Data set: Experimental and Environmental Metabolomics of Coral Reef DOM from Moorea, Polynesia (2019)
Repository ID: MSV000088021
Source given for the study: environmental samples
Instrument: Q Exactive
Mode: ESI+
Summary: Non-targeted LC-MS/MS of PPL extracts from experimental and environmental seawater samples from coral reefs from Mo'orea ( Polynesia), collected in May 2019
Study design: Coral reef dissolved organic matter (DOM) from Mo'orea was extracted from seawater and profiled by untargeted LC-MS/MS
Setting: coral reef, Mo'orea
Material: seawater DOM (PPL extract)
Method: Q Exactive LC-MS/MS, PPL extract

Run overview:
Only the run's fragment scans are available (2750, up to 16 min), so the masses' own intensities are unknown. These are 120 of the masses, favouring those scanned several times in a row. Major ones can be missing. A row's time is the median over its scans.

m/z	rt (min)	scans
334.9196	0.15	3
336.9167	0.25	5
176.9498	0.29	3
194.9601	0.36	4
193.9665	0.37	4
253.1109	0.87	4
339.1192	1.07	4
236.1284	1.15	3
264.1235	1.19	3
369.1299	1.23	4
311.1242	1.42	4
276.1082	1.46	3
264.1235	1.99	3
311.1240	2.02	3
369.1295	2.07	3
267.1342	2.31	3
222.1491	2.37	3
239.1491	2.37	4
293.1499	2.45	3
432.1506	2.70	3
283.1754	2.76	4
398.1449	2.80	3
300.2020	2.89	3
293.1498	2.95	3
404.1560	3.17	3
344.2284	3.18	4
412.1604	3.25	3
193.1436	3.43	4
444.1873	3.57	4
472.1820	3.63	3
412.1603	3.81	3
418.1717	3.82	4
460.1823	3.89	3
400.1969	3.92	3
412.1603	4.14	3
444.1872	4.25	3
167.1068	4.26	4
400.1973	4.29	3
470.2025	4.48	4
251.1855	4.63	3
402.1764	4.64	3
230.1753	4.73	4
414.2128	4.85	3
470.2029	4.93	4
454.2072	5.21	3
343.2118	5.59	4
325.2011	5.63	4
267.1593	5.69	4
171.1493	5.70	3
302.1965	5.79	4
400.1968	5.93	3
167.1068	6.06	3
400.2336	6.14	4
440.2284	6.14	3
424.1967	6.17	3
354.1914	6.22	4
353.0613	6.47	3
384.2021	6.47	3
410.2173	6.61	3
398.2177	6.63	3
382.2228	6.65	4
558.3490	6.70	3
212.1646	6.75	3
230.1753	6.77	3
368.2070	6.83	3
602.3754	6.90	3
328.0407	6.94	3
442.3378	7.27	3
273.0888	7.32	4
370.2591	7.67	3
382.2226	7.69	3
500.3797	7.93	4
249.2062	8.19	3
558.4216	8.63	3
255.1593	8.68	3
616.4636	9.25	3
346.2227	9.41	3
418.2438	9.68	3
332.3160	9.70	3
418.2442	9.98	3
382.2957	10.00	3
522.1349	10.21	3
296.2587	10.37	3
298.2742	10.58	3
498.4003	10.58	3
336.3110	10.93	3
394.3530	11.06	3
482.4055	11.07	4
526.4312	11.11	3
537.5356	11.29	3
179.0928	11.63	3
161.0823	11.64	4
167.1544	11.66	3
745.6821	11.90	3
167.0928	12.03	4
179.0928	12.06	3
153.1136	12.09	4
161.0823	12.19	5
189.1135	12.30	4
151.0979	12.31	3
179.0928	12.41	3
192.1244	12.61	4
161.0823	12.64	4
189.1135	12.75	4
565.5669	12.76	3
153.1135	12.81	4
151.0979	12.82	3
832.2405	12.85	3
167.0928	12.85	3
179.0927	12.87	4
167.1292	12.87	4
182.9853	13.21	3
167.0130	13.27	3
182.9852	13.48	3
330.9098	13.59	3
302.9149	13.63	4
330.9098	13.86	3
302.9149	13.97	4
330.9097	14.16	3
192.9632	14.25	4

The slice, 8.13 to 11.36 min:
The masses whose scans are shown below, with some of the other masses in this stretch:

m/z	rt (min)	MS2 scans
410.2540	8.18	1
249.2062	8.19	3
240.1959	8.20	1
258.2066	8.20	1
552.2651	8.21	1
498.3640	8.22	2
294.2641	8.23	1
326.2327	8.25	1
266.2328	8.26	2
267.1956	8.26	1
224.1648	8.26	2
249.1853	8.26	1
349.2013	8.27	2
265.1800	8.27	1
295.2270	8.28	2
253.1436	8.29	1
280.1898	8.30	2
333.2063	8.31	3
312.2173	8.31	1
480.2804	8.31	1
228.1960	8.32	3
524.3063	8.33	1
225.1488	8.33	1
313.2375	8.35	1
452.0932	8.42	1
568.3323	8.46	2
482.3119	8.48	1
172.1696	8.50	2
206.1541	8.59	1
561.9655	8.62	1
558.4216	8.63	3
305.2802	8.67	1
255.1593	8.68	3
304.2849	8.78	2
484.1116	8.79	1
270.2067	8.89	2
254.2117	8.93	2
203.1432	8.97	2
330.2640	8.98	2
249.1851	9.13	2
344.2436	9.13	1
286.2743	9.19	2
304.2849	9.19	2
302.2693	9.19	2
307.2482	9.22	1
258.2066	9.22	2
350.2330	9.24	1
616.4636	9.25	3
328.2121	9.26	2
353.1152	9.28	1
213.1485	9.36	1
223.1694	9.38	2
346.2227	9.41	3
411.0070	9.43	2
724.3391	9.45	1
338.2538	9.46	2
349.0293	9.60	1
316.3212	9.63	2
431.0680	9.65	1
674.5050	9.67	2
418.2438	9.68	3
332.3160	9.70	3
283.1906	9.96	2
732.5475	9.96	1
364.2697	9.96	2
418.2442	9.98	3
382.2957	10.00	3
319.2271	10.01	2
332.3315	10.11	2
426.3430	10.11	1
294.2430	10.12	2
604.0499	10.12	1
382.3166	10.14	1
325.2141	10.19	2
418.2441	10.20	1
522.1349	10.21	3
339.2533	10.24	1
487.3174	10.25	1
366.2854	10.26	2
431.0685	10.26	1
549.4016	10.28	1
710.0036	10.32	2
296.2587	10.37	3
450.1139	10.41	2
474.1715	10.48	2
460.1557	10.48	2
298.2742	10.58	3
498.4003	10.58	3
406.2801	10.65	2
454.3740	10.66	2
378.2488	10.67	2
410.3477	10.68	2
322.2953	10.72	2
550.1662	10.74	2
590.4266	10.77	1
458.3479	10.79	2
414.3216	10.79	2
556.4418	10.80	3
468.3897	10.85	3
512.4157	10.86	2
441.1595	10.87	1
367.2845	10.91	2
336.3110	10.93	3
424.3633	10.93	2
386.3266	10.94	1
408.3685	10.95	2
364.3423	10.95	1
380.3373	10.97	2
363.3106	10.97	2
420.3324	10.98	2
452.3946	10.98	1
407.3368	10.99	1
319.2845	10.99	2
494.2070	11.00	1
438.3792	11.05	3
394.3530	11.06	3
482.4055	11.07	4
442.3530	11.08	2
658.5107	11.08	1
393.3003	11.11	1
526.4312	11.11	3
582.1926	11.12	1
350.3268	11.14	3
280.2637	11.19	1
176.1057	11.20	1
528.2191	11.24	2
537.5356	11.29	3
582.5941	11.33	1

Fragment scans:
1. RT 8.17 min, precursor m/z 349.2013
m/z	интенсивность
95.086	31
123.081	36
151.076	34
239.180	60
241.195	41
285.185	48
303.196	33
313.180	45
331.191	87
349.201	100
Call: Ion C20H29O5+, likely [M+H]+ of C20H28O5; structure open. (p = 0.87).
Fragment ions:
95.086 C7H11+
123.081 C8H11O+
151.076 C9H11O2+
239.180 C18H23+
241.195 C18H25+
285.185 C19H25O2+
303.196 C19H27O3+
313.180 C20H25O3+
331.191 C20H27O4+
349.201 C20H29O5+ (precursor)

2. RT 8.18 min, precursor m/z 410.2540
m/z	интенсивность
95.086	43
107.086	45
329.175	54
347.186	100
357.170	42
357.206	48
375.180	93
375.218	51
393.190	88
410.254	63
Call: Ion C22H36NO6+, likely [M+NH4]+ of C22H32O6; structure open. (p = 0.94).
Fragment ions:
95.086 C7H11+
107.086 C8H11+
329.175 C20H25O4+
347.186 C20H27O5+
357.206 C22H29O4+
375.218 C22H31O5+
410.254 C22H36NO6+ (precursor)

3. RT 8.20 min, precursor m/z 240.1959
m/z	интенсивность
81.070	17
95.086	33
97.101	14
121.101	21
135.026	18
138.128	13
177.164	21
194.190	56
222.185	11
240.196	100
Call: The ion is C14H26NO2+. (p = 1.00).
Fragment ions:
81.070 C6H9+
95.086 C7H11+
97.101 C7H13+
121.101 C9H13+
138.128 C9H16N+
177.164 C13H21+
194.190 C13H24N+
222.185 C14H24NO+
240.196 C14H26NO2+ (precursor)

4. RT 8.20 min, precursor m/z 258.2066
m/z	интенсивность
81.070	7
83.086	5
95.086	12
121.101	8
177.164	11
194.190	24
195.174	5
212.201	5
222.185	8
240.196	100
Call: Ion C14H28NO3+, likely [M+H]+ of C14H27NO3; structure open. (p = 1.00). Class: Fatty Acyls.
Ranked candidates for C14H27NO3 [M+H]+:
14-amino-14-oxotetradecanoic acid, NC(=O)CCCCCCCCCCCCC(=O)O (in silico) (0.12)
14-amino-7-oxotetradecanoic acid, NCCCCCCCC(=O)CCCCCC(=O)O (0.06)
none of these (0.82)
Fragment ions:
81.070 C6H9+
83.086 C6H11+
95.086 C7H11+
121.101 C9H13+
177.164 C13H21+
194.190 C13H24N+
195.174 C13H23O+
212.201 C13H26NO+
222.185 C14H24NO+
240.196 C14H26NO2+

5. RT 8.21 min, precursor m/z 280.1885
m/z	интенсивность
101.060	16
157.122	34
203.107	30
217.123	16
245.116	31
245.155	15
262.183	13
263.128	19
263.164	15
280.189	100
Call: Ion C14H27NNaO3+, likely [M+Na]+ of C14H27NO3; structure open. This ion alone may not settle the call. (p = 0.93).
Fragment ions:
101.060 C5H9O2+
157.122 C9H17O2+
280.189 C14H27NNaO3+ (precursor)

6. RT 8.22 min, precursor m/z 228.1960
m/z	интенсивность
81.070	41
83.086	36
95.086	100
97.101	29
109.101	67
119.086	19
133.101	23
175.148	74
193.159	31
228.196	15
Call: The ion is C13H26NO2+. (p = 1.00). Class: Fatty Acyls.
Fragment ions:
81.070 C6H9+
83.086 C6H11+
95.086 C7H11+
97.101 C7H13+
109.101 C8H13+
119.086 C9H11+
133.101 C10H13+
175.148 C13H19+
193.159 C13H21O+
228.196 C13H26NO2+ (precursor)

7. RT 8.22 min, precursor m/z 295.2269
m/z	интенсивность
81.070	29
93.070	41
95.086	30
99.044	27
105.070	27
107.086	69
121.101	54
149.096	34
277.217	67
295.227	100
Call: The ion is C18H31O3+. (p = 1.00).
Fragment ions:
81.070 C6H9+
93.070 C7H9+
95.086 C7H11+
99.044 C5H7O2+
105.070 C8H9+
107.086 C8H11+
121.101 C9H13+
149.096 C10H13O+
277.217 C18H29O2+
295.227 C18H31O3+ (precursor)

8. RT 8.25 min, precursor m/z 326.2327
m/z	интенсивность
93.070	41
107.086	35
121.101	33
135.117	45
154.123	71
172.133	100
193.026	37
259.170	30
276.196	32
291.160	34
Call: The ion is C18H32NO4+. (p = 0.99).
Fragment ions:
93.070 C7H9+
107.086 C8H11+
121.101 C9H13+
135.117 C10H15+
154.123 C9H16NO+
172.133 C9H18NO2+
259.170 C17H23O2+
276.196 C17H26NO2+

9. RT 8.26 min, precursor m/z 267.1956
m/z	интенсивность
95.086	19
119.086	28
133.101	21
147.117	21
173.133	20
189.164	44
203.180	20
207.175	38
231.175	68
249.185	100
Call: Level 3: related to the [M+H-H2O]+ ion of 12,15-dihydroxy-7-methyl-8-oxabicyclo[11.3.0]hexadeca-2,10-dien-9-one, CC1CCCC=CC2CC(O)CC2C(O)C=CC(=O)O1, with +H4 (+4.0313 Da). Ion formula C16H27O3+. Treat the relationship as a lead only.
Fragment ions:
95.086 C7H11+
119.086 C9H11+
133.101 C10H13+
147.117 C11H15+
173.133 C13H17+
189.164 C14H21+
203.180 C15H23+
207.175 C14H23O+
231.175 C16H23O+
249.185 C16H25O2+

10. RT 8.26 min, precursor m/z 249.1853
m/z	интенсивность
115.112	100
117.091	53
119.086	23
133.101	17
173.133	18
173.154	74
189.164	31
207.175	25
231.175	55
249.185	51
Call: The ion is C16H25O2+. (p = 0.98).
Fragment ions:
115.112 C7H15O+
117.091 C6H13O2+
119.086 C9H11+
133.101 C10H13+
173.133 C13H17+
173.154 C10H21O2+
189.164 C14H21+
207.175 C14H23O+
231.175 C16H23O+
249.185 C16H25O2+ (precursor)

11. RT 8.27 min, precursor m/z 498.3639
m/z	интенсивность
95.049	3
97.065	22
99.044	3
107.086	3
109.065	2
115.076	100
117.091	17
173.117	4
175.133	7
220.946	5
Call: Ion C24H52NO9+, likely [M+NH4]+ of C24H48O9; structure open. (p = 0.92).
Fragment ions:
97.065 C6H9O+
115.076 C6H11O2+
117.091 C6H13O2+
173.117 C9H17O3+
175.133 C9H19O3+

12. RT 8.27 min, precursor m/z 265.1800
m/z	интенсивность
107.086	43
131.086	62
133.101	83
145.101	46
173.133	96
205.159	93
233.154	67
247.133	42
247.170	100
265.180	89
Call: The ion is C16H25O3+. (p = 1.00).
Fragment ions:
107.086 C8H11+
131.086 C10H11+
133.101 C10H13+
145.101 C11H13+
173.133 C13H17+
205.159 C14H21O+
233.154 C15H21O2+
247.170 C16H23O2+
265.180 C16H25O3+ (precursor)

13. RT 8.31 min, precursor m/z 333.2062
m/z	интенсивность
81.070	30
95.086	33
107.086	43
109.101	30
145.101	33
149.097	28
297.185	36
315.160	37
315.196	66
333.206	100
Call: The ion is C20H29O4+. (p = 1.00).
Fragment ions:
81.070 C6H9+
95.086 C7H11+
107.086 C8H11+
109.101 C8H13+
145.101 C11H13+
149.097 C10H13O+
297.185 C20H25O2+
315.196 C20H27O3+
333.206 C20H29O4+ (precursor)

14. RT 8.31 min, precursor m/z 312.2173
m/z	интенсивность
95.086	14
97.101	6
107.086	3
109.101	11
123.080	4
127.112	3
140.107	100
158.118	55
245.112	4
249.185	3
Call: The ion is C17H30NO4+. (p = 1.00).
Fragment ions:
95.086 C7H11+
97.101 C7H13+
109.101 C8H13+
140.107 C8H14NO+
158.118 C8H16NO2+

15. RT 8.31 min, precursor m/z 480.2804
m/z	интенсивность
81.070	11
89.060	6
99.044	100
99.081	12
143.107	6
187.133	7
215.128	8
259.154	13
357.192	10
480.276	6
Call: Ion C22H42NO10+, likely [M+NH4]+ of C22H38O10; structure open. (p = 0.96).
Fragment ions:
81.070 C6H9+
89.060 C4H9O2+
99.044 C5H7O2+
99.081 C6H11O+
143.107 C8H15O2+
187.133 C10H19O3+
215.128 C11H19O4+
259.154 C13H23O5+
480.276 C22H42NO10+ (precursor)

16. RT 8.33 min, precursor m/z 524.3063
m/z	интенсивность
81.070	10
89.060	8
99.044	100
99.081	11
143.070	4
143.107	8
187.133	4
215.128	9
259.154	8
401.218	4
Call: Ion C24H46NO11+, likely [M+NH4]+ of C24H42O11; structure open. (p = 0.91).
Fragment ions:
81.070 C6H9+
89.060 C4H9O2+
99.044 C5H7O2+
99.081 C6H11O+
143.070 C7H11O3+
143.107 C8H15O2+
187.133 C10H19O3+
215.128 C11H19O4+
259.154 C13H23O5+

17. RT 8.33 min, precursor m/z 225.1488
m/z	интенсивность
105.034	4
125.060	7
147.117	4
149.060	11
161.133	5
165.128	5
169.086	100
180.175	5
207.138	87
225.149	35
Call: Ion C13H21O3+, likely [M+H]+ of C13H20O3; structure open. (p = 0.99).
Fragment ions:
105.034 C7H5O+
125.060 C7H9O2+
161.133 C12H17+
165.128 C11H17O+
169.086 C9H13O3+
207.138 C13H19O2+
225.149 C13H21O3+ (precursor)

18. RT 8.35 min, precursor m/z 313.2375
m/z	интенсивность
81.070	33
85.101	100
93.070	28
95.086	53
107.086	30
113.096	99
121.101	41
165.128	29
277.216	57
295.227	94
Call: The ion is C18H33O4+. (p = 0.99).
Ranked candidates for C18H32O4 [M+H]+:
10,12-dioxooctadecanoic acid, CCCCCCC(=O)CC(=O)CCCCCCCCC(=O)O (0.13)
none of these (0.87)
Fragment ions:
81.070 C6H9+
85.101 C6H13+
93.070 C7H9+
95.086 C7H11+
107.086 C8H11+
113.096 C7H13O+
121.101 C9H13+
165.128 C11H17O+
277.216 C18H29O2+
295.227 C18H31O3+

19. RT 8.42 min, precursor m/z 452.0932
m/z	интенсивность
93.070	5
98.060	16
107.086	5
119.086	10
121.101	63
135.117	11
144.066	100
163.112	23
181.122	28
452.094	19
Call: Low-mass fragments fit 163.112 C11H15O+, 144.066 C6H10NO3+, 135.117 C10H15+, 121.101 C9H13+, 119.086 C9H11+, 107.086 C8H11+, 98.060 C5H8NO+, 93.070 C7H9+. Formula candidates: C14H24NNaO12P+ 0.14; C18H18N3O11+ 0.11. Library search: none.

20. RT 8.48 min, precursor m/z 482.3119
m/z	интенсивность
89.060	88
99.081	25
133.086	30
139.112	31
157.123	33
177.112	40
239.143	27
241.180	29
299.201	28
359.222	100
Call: Ion C26H44NO7+, likely [M+NH4]+ of C26H40O7; structure open. (p = 0.99).
Fragment ions:
99.081 C6H11O+
139.112 C9H15O+
157.123 C9H17O2+
239.143 C17H19O+
241.180 C14H25O3+

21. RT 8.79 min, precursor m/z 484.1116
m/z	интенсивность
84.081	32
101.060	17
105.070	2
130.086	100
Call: Low-mass fragments fit 130.086 C6H12NO2+, 101.060 C5H9O2+, 84.081 C5H10N+. Formula candidates: C20H23ClN3O9+ 0.08. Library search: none.

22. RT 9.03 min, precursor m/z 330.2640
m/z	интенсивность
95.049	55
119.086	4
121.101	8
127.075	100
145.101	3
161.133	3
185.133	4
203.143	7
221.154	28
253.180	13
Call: Ion C18H36NO4+, likely [M+NH4]+ of C18H32O4; structure open. (p = 0.90).
Fragment ions:
95.049 C6H7O+
121.101 C9H13+
127.075 C7H11O2+
253.180 C15H25O3+

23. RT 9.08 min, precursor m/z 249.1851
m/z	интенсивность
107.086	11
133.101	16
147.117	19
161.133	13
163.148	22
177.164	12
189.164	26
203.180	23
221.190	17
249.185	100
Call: The ion is C16H25O2+. (p = 1.00).
Fragment ions:
107.086 C8H11+
133.101 C10H13+
147.117 C11H15+
161.133 C12H17+
163.148 C12H19+
177.164 C13H21+
189.164 C14H21+
203.180 C15H23+
221.190 C15H25O+
249.185 C16H25O2+ (precursor)

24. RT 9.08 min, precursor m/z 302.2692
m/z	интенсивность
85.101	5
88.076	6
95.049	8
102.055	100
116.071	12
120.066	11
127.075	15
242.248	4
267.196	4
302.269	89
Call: The ion is C17H36NO3+. (p = 0.91).
Fragment ions:
85.101 C6H13+
88.076 C4H10NO+
95.049 C6H7O+
102.055 C4H8NO2+
116.071 C5H10NO2+
120.066 C4H10NO3+
127.075 C7H11O2+
242.248 C15H32NO+
302.269 C17H36NO3+ (precursor)

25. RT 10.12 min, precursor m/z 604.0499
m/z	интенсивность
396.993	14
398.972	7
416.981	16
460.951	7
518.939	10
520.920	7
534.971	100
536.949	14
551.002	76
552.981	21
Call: Formula: undetermined. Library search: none.

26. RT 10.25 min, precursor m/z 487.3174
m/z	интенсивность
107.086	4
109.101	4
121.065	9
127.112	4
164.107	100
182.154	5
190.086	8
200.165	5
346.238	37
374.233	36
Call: Ion formula probably C28H43N2O5+. (p = 0.61).
Fragment ions:
107.086 C8H11+
121.065 C8H9O+
127.112 C8H15O+
164.107 C10H14NO+
182.154 C11H20NO+
190.086 C11H12NO2+
200.165 C11H22NO2+
346.238 C21H32NO3+
374.233 C22H32NO4+

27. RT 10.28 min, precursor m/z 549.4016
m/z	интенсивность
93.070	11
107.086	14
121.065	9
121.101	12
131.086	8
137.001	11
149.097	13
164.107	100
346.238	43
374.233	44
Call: Ion formula probably C30H53N4O5+. (p = 0.56).
Fragment ions:
93.070 C7H9+
107.086 C8H11+
121.065 C8H9O+
121.101 C9H13+
131.086 C10H11+
149.097 C10H13O+
164.107 C10H14NO+
346.238 C21H32NO3+
374.233 C22H32NO4+

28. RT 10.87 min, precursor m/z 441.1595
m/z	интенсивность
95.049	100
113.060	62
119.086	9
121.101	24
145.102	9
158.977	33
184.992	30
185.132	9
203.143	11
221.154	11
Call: Low-mass fragments fit 145.102 C11H13+, 121.101 C9H13+, 119.086 C9H11+, 113.060 C6H9O2+, 95.049 C6H7O+. Formula candidates: C21H31O6P2+ 0.16. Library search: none.

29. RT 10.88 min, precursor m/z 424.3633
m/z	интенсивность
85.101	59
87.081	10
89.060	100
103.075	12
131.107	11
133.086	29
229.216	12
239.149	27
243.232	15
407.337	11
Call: [M+NH4]+ of C22H46O6; probably Laureth-5, CCCCCCCCCCCCOCCOCCOCCOCCOCCO or a near isomer. (p = 0.77).
Fragment ions:
85.101 C6H13+
87.081 C5H11O+
103.075 C5H11O2+
131.107 C7H15O2+
229.216 C14H29O2+
239.149 C10H23O6+
407.337 C22H47O6+

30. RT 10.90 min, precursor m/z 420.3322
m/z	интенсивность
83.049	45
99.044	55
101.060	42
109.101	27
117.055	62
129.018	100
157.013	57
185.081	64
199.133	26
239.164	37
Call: Ion formula probably C22H46NO6+. (p = 0.54).
Fragment ions:
83.049 C5H7O+
99.044 C5H7O2+
101.060 C5H9O2+
109.101 C8H13+
117.055 C5H9O3+
129.018 C5H5O4+
185.081 C9H13O4+
199.133 C11H19O3+

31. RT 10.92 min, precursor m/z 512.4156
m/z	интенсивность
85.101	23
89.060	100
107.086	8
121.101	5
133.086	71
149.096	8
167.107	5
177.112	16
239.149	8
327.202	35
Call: [M+NH4]+ of C26H54O8; a weak lead is Dodecylheptaglycol, CCCCCCCCCCCCOCCOCCOCCOCCOCCOCCOCCO or something close to it. (p = 0.67). Class: Organooxygen compounds.
Fragment ions:
85.101 C6H13+
89.060 C4H9O2+
107.086 C8H11+
121.101 C9H13+
133.086 C6H13O3+
149.096 C10H13O+
167.107 C10H15O2+
177.112 C8H17O4+
239.149 C10H23O6+
327.202 C14H31O8+

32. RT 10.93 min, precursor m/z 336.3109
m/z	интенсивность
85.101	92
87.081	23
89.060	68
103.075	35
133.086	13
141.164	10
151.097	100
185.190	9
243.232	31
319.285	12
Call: [M+NH4]+ of C18H38O4; a weak lead is Triethylene Glycol Monododecyl Ether, CCCCCCCCCCCCOCCOCCOCCO or something close to it. (p = 0.69). Class: Organooxygen compounds.
Fragment ions:
85.101 C6H13+
87.081 C5H11O+
103.075 C5H11O2+
141.164 C10H21+
151.097 C6H15O4+
243.232 C15H31O2+
319.285 C18H39O4+

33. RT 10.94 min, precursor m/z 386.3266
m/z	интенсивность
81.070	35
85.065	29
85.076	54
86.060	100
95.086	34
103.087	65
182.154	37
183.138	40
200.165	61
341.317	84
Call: Ion formula probably C22H44NO4+. (p = 0.52).
Fragment ions:
81.070 C6H9+
85.065 C5H9O+
86.060 C4H8NO+
95.086 C7H11+
182.154 C11H20NO+
183.138 C11H19O2+
200.165 C11H22NO2+

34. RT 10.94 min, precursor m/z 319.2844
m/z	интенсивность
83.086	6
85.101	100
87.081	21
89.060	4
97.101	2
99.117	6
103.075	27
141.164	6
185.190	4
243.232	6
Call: Elutes with scan 32, and together they fit one molecule, C18H38O4, as [M+NH4]+ there and [M+H]+ here. [M+H]+ of C18H38O4; a weak lead is Triethylene Glycol Monododecyl Ether, CCCCCCCCCCCCOCCOCCOCCO or something close to it. (p = 0.57).
Fragment ions:
83.086 C6H11+
85.101 C6H13+
87.081 C5H11O+
99.117 C7H15+
103.075 C5H11O2+
141.164 C10H21+
243.232 C15H31O2+

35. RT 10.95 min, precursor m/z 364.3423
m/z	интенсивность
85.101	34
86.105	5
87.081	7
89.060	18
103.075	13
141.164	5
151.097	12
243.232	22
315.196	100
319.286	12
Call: Ion formula probably C20H46NO4+. This scan alone may not settle the call. Much of the strong signal is not assigned to this ion.

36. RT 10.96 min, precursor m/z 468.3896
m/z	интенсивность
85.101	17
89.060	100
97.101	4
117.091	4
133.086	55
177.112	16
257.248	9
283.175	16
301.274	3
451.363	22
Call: Ion C24H54NO7+, likely [M+NH4]+ of C24H50O7; structure open. (p = 0.82). Class: Organooxygen compounds.
Ranked candidates for C24H50O7 [M+NH4]+:
Hexaethylene glycol monododecyl ether, CCCCCCCCCCCCOCCOCCOCCOCCOCCOCCO (0.38)
CCCCCCCCCCC(C)OCCOCCOCCOCCOCCOCCO (in silico) (0.05)
none of these (0.57)
Fragment ions:
85.101 C6H13+
97.101 C7H13+
257.248 C16H33O2+
283.175 C12H27O7+
451.363 C24H51O7+

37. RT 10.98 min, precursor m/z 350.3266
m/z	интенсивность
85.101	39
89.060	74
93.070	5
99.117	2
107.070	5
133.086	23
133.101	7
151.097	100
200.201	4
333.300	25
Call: [M+NH4]+ of C19H40O4; a weak lead is 2-[2-(2-tridecoxyethoxy)ethoxy]ethanol, CCCCCCCCCCCCCOCCOCCOCCO or something close to it. (p = 0.57).
Fragment ions:
85.101 C6H13+
93.070 C7H9+
107.070 C4H11O3+
133.101 C10H13+
151.097 C6H15O4+
333.300 C19H41O4+

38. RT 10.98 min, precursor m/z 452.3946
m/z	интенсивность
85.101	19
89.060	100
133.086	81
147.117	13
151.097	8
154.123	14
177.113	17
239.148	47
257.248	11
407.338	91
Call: [M+NH4]+ of C24H50O6; a weak lead is CCCCCCCCCCCCCCOCCOCCOCCOCCOCCO or something close to it. (p = 0.51).
Ranked candidates for C24H50O6 [M+NH4]+:
CCCCCCCCCCCCCCOCCOCCOCCOCCOCCO (0.27)
none of these (0.73)
Fragment ions:
85.101 C6H13+
147.117 C11H15+
151.097 C6H15O4+
154.123 C9H16NO+
239.148 C10H23O6+
407.338 C22H47O6+

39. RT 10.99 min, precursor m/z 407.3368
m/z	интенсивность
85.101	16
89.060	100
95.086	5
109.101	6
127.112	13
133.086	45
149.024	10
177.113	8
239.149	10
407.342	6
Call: Elutes with scan 29, and together they fit one molecule, C22H46O6, as [M+NH4]+ there and [M+H]+ here. [M+H]+ of C22H46O6; probably Laureth-5, CCCCCCCCCCCCOCCOCCOCCOCCOCCO or a near isomer. (p = 0.71).
Fragment ions:
85.101 C6H13+
95.086 C7H11+
109.101 C8H13+
127.112 C8H15O+
239.149 C10H23O6+

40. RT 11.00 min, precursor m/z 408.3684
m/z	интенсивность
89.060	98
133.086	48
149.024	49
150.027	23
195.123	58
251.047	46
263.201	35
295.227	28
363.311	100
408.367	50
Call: [M+NH4]+ of C22H46O5; a weak lead is 2-[2-[2-(2-tetradecoxyethoxy)ethoxy]ethoxy]ethanol, CCCCCCCCCCCCCCOCCOCCOCCOCCO or something close to it. (p = 0.50).
Ranked candidates for C22H46O5 [M+NH4]+:
2-[2-[2-(2-tetradecoxyethoxy)ethoxy]ethoxy]ethanol, CCCCCCCCCCCCCCOCCOCCOCCOCCO (0.29)
none of these (0.71)
Fragment ions:
195.123 C8H19O5+
363.311 C20H43O5+
408.367 C22H50NO5+ (precursor)

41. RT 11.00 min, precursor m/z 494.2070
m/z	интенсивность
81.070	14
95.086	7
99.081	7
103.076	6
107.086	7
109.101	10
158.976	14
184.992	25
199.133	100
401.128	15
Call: Ion C23H38Cl2NO6+, likely [M+NH4]+ of C23H34Cl2O6; structure open. (p = 0.79).
Fragment ions:
81.070 C6H9+
95.086 C7H11+
99.081 C6H11O+
103.076 C5H11O2+
107.086 C8H11+
109.101 C8H13+
158.976 C7H5Cl2+
184.992 C9H7Cl2+
199.133 C11H19O3+
401.128 C20H27Cl2O4+

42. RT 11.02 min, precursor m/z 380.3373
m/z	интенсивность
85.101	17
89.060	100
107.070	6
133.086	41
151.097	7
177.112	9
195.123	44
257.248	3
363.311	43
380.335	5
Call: [M+NH4]+ of C20H42O5; probably 3,6,9,12-Tetraoxatetracosan-1-ol, CCCCCCCCCCCCOCCOCCOCCOCCO or a near isomer. (p = 0.83).
Fragment ions:
85.101 C6H13+
107.070 C4H11O3+
151.097 C6H15O4+
195.123 C8H19O5+
363.311 C20H43O5+
380.335 C20H46NO5+ (precursor)

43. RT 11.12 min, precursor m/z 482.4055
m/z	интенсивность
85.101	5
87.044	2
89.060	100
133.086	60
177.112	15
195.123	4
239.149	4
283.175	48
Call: Ion C25H56NO7+, likely [M+NH4]+ of C25H52O7; structure open. (p = 0.89).
Ranked candidates for C25H52O7 [M+NH4]+:
CCCCCCCCCCCCCOCCOCCOCCOCCOCCOCCO (0.27)
CCCCCCCCCCCC(C)OCCOCCOCCOCCOCCOCCO (in silico) (0.08)
none of these (0.65)
Fragment ions:
85.101 C6H13+
195.123 C8H19O5+
283.175 C12H27O7+

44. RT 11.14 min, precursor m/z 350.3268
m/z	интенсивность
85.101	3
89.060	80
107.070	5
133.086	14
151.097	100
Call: [M+NH4]+ of C19H40O4; a weak lead is 2-[2-(2-tridecoxyethoxy)ethoxy]ethanol, CCCCCCCCCCCCCOCCOCCOCCO or something close to it. (p = 0.50).
Fragment ions:
107.070 C4H11O3+
151.097 C6H15O4+

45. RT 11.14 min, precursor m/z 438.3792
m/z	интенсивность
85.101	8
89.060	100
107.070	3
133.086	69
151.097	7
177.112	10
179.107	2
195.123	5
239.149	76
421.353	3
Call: Ion C23H52NO6+, likely [M+NH4]+ of C23H48O6; structure open. (p = 0.89).
Ranked candidates for C23H48O6 [M+NH4]+:
2-[2-[2-[2-(2-tridecoxyethoxy)ethoxy]ethoxy]ethoxy]ethanol, CCCCCCCCCCCCCOCCOCCOCCOCCOCCO (0.20)
CCCCCCCCCCCC(C)OCCOCCOCCOCCOCCO (in silico) (0.11)
none of these (0.69)
Fragment ions:
85.101 C6H13+
151.097 C6H15O4+
195.123 C8H19O5+
239.149 C10H23O6+

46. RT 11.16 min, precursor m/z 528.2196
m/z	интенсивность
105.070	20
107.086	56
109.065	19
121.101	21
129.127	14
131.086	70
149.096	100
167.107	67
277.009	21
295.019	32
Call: Low-mass fragments fit 167.107 C10H15O2+, 149.096 C10H13O+, 131.086 C10H11+, 129.127 C8H17O+, 121.101 C9H13+, 109.065 C7H9O+, 107.086 C8H11+, 105.070 C8H9+. Formula candidates: C23H34N3O11+ 0.20. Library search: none.

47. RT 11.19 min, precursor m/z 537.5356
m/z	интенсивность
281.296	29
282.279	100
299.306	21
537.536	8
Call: [M+H]+ of C34H68N2O2; probably N-[2-(hexadecanoylamino)ethyl]hexadecanamide, CCCCCCCCCCCCCCCC(=O)NCCNC(=O)CCCCCCCCCCCCCCC or a near isomer. (p = 0.73).
Fragment ions:
281.296 C18H37N2+
282.279 C18H36NO+
299.306 C18H39N2O+
537.536 C34H69N2O2+ (precursor)

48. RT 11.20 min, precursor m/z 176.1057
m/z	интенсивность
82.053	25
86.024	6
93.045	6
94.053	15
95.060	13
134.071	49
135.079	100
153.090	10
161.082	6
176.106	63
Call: Low-mass fragments fit 161.082 C8H9N4+, 134.071 C7H8N3+. Formula: undetermined. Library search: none.

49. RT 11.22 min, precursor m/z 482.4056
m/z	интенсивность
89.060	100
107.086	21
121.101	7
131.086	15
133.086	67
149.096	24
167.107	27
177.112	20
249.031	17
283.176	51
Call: [M+NH4]+ of C25H52O7; a weak lead is CCCCCCCCCCCCCOCCOCCOCCOCCOCCOCCO or something close to it. (p = 0.51). Class: Organooxygen compounds.
Ranked candidates for C25H52O7 [M+NH4]+:
CCCCCCCCCCCCCOCCOCCOCCOCCOCCOCCO (0.26)
none of these (0.74)
Fragment ions:
107.086 C8H11+
121.101 C9H13+
131.086 C10H11+
149.096 C10H13O+
167.107 C10H15O2+
283.176 C12H27O7+

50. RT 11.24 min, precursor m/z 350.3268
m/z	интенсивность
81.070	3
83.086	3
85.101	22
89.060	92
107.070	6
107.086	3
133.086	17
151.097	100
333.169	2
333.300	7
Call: [M+NH4]+ of C19H40O4; a weak lead is 2-[2-(2-tridecoxyethoxy)ethoxy]ethanol, CCCCCCCCCCCCCOCCOCCOCCO or something close to it. (p = 0.55).
Fragment ions:
85.101 C6H13+
107.070 C4H11O3+
151.097 C6H15O4+
333.300 C19H41O4+

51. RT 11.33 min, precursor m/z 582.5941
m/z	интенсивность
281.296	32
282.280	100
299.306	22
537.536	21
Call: Ion C36H76N3O2+, likely [M+NH4]+ of C36H72N2O2; structure open. (p = 0.76).
Ranked candidates for C36H72N2O2 [M+NH4]+:
N-[2-(hexadecanoylamino)ethyl]octadecanamide, CCCCCCCCCCCCCCCCCC(=O)NCCNC(=O)CCCCCCCCCCCCCCC (0.62)
none of these (0.38)
Fragment ions:
281.296 C18H37N2+
282.280 C18H36NO+
299.306 C18H39N2O+
537.536 C34H69N2O2+

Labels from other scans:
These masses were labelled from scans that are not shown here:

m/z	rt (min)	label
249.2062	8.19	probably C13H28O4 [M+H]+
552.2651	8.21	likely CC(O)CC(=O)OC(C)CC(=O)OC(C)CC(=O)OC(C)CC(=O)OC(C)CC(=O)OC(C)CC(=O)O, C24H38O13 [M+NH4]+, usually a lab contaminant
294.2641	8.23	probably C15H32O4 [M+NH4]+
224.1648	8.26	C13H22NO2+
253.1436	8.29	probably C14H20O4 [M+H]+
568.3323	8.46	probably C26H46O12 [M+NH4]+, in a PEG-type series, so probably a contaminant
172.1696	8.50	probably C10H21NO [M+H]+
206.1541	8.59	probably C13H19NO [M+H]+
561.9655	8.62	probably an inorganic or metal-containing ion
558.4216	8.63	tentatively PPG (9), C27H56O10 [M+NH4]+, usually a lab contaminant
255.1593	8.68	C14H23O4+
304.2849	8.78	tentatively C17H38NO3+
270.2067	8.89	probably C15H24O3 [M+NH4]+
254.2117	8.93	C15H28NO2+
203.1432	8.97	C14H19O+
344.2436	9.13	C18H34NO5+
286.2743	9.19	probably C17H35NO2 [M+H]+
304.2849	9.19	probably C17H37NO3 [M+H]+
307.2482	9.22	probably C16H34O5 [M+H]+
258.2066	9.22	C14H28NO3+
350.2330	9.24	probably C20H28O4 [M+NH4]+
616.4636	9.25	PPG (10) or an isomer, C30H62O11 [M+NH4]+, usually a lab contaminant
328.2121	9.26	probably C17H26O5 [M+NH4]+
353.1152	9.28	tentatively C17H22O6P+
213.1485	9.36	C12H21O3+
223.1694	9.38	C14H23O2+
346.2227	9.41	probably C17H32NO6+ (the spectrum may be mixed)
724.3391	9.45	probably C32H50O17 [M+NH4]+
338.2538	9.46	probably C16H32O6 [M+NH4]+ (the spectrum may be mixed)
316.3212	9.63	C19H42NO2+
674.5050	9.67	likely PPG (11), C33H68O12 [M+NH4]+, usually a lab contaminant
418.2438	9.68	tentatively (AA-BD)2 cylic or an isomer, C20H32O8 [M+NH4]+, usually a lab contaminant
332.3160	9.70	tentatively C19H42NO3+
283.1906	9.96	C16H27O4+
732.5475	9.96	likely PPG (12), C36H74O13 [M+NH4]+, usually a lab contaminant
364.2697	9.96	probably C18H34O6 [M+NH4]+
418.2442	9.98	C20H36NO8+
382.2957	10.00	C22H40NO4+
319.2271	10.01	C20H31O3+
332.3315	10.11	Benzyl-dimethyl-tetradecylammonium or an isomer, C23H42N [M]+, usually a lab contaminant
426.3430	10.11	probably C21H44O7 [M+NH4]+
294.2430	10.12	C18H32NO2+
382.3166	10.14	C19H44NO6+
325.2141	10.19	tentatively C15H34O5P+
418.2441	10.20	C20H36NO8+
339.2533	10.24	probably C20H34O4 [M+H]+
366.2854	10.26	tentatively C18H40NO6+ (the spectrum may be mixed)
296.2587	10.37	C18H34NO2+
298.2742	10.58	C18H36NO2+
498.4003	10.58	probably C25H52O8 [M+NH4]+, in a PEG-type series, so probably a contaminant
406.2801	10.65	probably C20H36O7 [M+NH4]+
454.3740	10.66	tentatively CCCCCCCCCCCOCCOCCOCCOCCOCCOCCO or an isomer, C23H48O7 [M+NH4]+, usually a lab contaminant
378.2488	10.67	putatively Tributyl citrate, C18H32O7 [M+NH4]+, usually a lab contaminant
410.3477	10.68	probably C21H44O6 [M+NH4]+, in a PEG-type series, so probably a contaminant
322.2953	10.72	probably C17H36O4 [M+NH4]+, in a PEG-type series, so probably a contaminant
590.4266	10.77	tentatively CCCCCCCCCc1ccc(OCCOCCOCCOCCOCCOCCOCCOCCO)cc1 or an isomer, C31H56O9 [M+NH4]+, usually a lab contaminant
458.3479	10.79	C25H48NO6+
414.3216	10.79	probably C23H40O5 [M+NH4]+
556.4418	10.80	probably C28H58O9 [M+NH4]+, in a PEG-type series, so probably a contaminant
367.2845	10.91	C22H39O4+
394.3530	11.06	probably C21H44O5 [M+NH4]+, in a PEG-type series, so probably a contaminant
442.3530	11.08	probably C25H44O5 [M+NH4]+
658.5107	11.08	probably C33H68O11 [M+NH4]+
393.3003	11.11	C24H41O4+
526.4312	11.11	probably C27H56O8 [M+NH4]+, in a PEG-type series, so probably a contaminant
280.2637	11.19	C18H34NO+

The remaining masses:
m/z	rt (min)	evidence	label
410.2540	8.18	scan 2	probably C22H32O6 [M+NH4]+
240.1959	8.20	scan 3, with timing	probably [M+H-H2O]+ of the molecule that gives 258.2066 (C14H27NO3)
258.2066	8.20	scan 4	probably C14H27NO3 [M+H]+
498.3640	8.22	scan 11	probably C24H48O9 [M+NH4]+
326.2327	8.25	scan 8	C18H32NO4+
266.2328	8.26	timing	probably [M+NH4]+ of the molecule that gives 249.2062 (C13H28O4)
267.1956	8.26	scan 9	C16H27O3+
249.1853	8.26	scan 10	C16H25O2+
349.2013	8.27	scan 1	probably C20H28O5 [M+H]+
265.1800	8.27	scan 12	C16H25O3+
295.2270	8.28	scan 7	C18H31O3+
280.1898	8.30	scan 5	probably C14H27NO3 [M+Na]+
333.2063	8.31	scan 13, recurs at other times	C20H29O4+ (perhaps background, or a peak's tail)
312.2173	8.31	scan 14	C17H30NO4+
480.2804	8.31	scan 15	probably C22H38O10 [M+NH4]+, in a PEG-type series, so probably a contaminant
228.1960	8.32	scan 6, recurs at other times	C13H26NO2+ (perhaps background, or a peak's tail)
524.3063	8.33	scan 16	probably C24H42O11 [M+NH4]+, in a PEG-type series, so probably a contaminant
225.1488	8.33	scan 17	probably C13H20O3 [M+H]+
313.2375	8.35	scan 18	C18H33O4+
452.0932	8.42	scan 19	unknown
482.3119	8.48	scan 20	probably C26H40O7 [M+NH4]+
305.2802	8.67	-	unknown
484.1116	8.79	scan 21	unknown
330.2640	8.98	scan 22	probably C18H32O4 [M+NH4]+
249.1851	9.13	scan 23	C16H25O2+
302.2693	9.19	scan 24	C17H36NO3+
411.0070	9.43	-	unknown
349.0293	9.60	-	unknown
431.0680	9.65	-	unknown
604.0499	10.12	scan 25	unknown
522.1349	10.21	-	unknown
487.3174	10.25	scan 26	tentatively C28H43N2O5+
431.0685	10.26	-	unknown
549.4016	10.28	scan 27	tentatively C30H53N4O5+
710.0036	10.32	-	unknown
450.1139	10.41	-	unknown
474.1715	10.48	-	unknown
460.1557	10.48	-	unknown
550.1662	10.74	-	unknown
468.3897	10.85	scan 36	probably C24H50O7 [M+NH4]+, in a PEG-type series, so probably a contaminant
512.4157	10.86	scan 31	tentatively Dodecylheptaglycol or an isomer, C26H54O8 [M+NH4]+, usually a lab contaminant
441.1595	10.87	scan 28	unknown
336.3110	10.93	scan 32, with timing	probably [M+NH4]+ of the molecule that gives 319.2845 (tentatively Triethylene Glycol Monododecyl Ether or an isomer), usually a lab contaminant
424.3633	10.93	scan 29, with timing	probably [M+NH4]+ of the molecule that gives 407.3368 (likely Laureth-5 or an isomer), usually a lab contaminant
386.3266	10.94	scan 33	tentatively C22H44NO4+
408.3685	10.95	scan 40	tentatively 2-[2-[2-(2-tetradecoxyethoxy)ethoxy]ethoxy]ethanol or an isomer, C22H46O5 [M+NH4]+, usually a lab contaminant
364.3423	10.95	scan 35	tentatively C20H46NO4+ (the spectrum may be mixed), in a PEG-type series, so probably a contaminant
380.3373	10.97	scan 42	likely 3,6,9,12-Tetraoxatetracosan-1-ol or an isomer, C20H42O5 [M+NH4]+, usually a lab contaminant
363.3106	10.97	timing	probably [M+H]+ of the molecule that gives 380.3373 (likely 3,6,9,12-Tetraoxatetracosan-1-ol or an isomer), usually a lab contaminant
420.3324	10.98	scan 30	tentatively C22H46NO6+
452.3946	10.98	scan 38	tentatively CCCCCCCCCCCCCCOCCOCCOCCOCCOCCO or an isomer, C24H50O6 [M+NH4]+, usually a lab contaminant
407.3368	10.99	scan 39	likely Laureth-5 or an isomer, C22H46O6 [M+H]+, usually a lab contaminant
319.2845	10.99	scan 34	tentatively Triethylene Glycol Monododecyl Ether or an isomer, C18H38O4 [M+H]+, usually a lab contaminant
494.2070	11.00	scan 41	probably C23H34Cl2O6 [M+NH4]+
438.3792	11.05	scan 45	probably C23H48O6 [M+NH4]+, in a PEG-type series, so probably a contaminant
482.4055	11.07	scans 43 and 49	tentatively CCCCCCCCCCCCCOCCOCCOCCOCCOCCOCCO or an isomer, C25H52O7 [M+NH4]+, usually a lab contaminant
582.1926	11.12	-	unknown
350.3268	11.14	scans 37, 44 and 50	tentatively 2-[2-(2-tridecoxyethoxy)ethoxy]ethanol or an isomer, C19H40O4 [M+NH4]+, usually a lab contaminant
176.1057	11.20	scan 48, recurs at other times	unknown (perhaps background, or a peak's tail)
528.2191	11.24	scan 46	unknown
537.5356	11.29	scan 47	likely N-[2-(hexadecanoylamino)ethyl]hexadecanamide or an isomer, C34H68N2O2 [M+H]+, usually a lab contaminant
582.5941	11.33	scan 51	probably C36H72N2O2 [M+NH4]+

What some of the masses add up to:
- At 8.19 min, 2 masses probably come from one molecule, C13H28O4: 249.2062 [M+H]+ and 266.2328 [M+NH4]+.
- At 8.20 min, 2 masses probably come from one molecule, C14H27NO3: 258.2066 [M+H]+ and 240.1959 [M+H-H2O]+.
- At 10.97 min, 2 masses probably come from one molecule, likely 3,6,9,12-Tetraoxatetracosan-1-ol or an isomer (C20H42O5), usually a lab contaminant: 380.3373 [M+NH4]+ and 363.3106 [M+H]+.
- At 10.99 min, 2 masses probably come from one molecule, likely Laureth-5 or an isomer (C22H46O6), usually a lab contaminant: 407.3368 [M+H]+ and 424.3633 [M+NH4]+.
- At 10.99 min, 2 masses probably come from one molecule, tentatively Triethylene Glycol Monododecyl Ether or an isomer (C18H38O4), usually a lab contaminant: 319.2845 [M+H]+ and 336.3110 [M+NH4]+.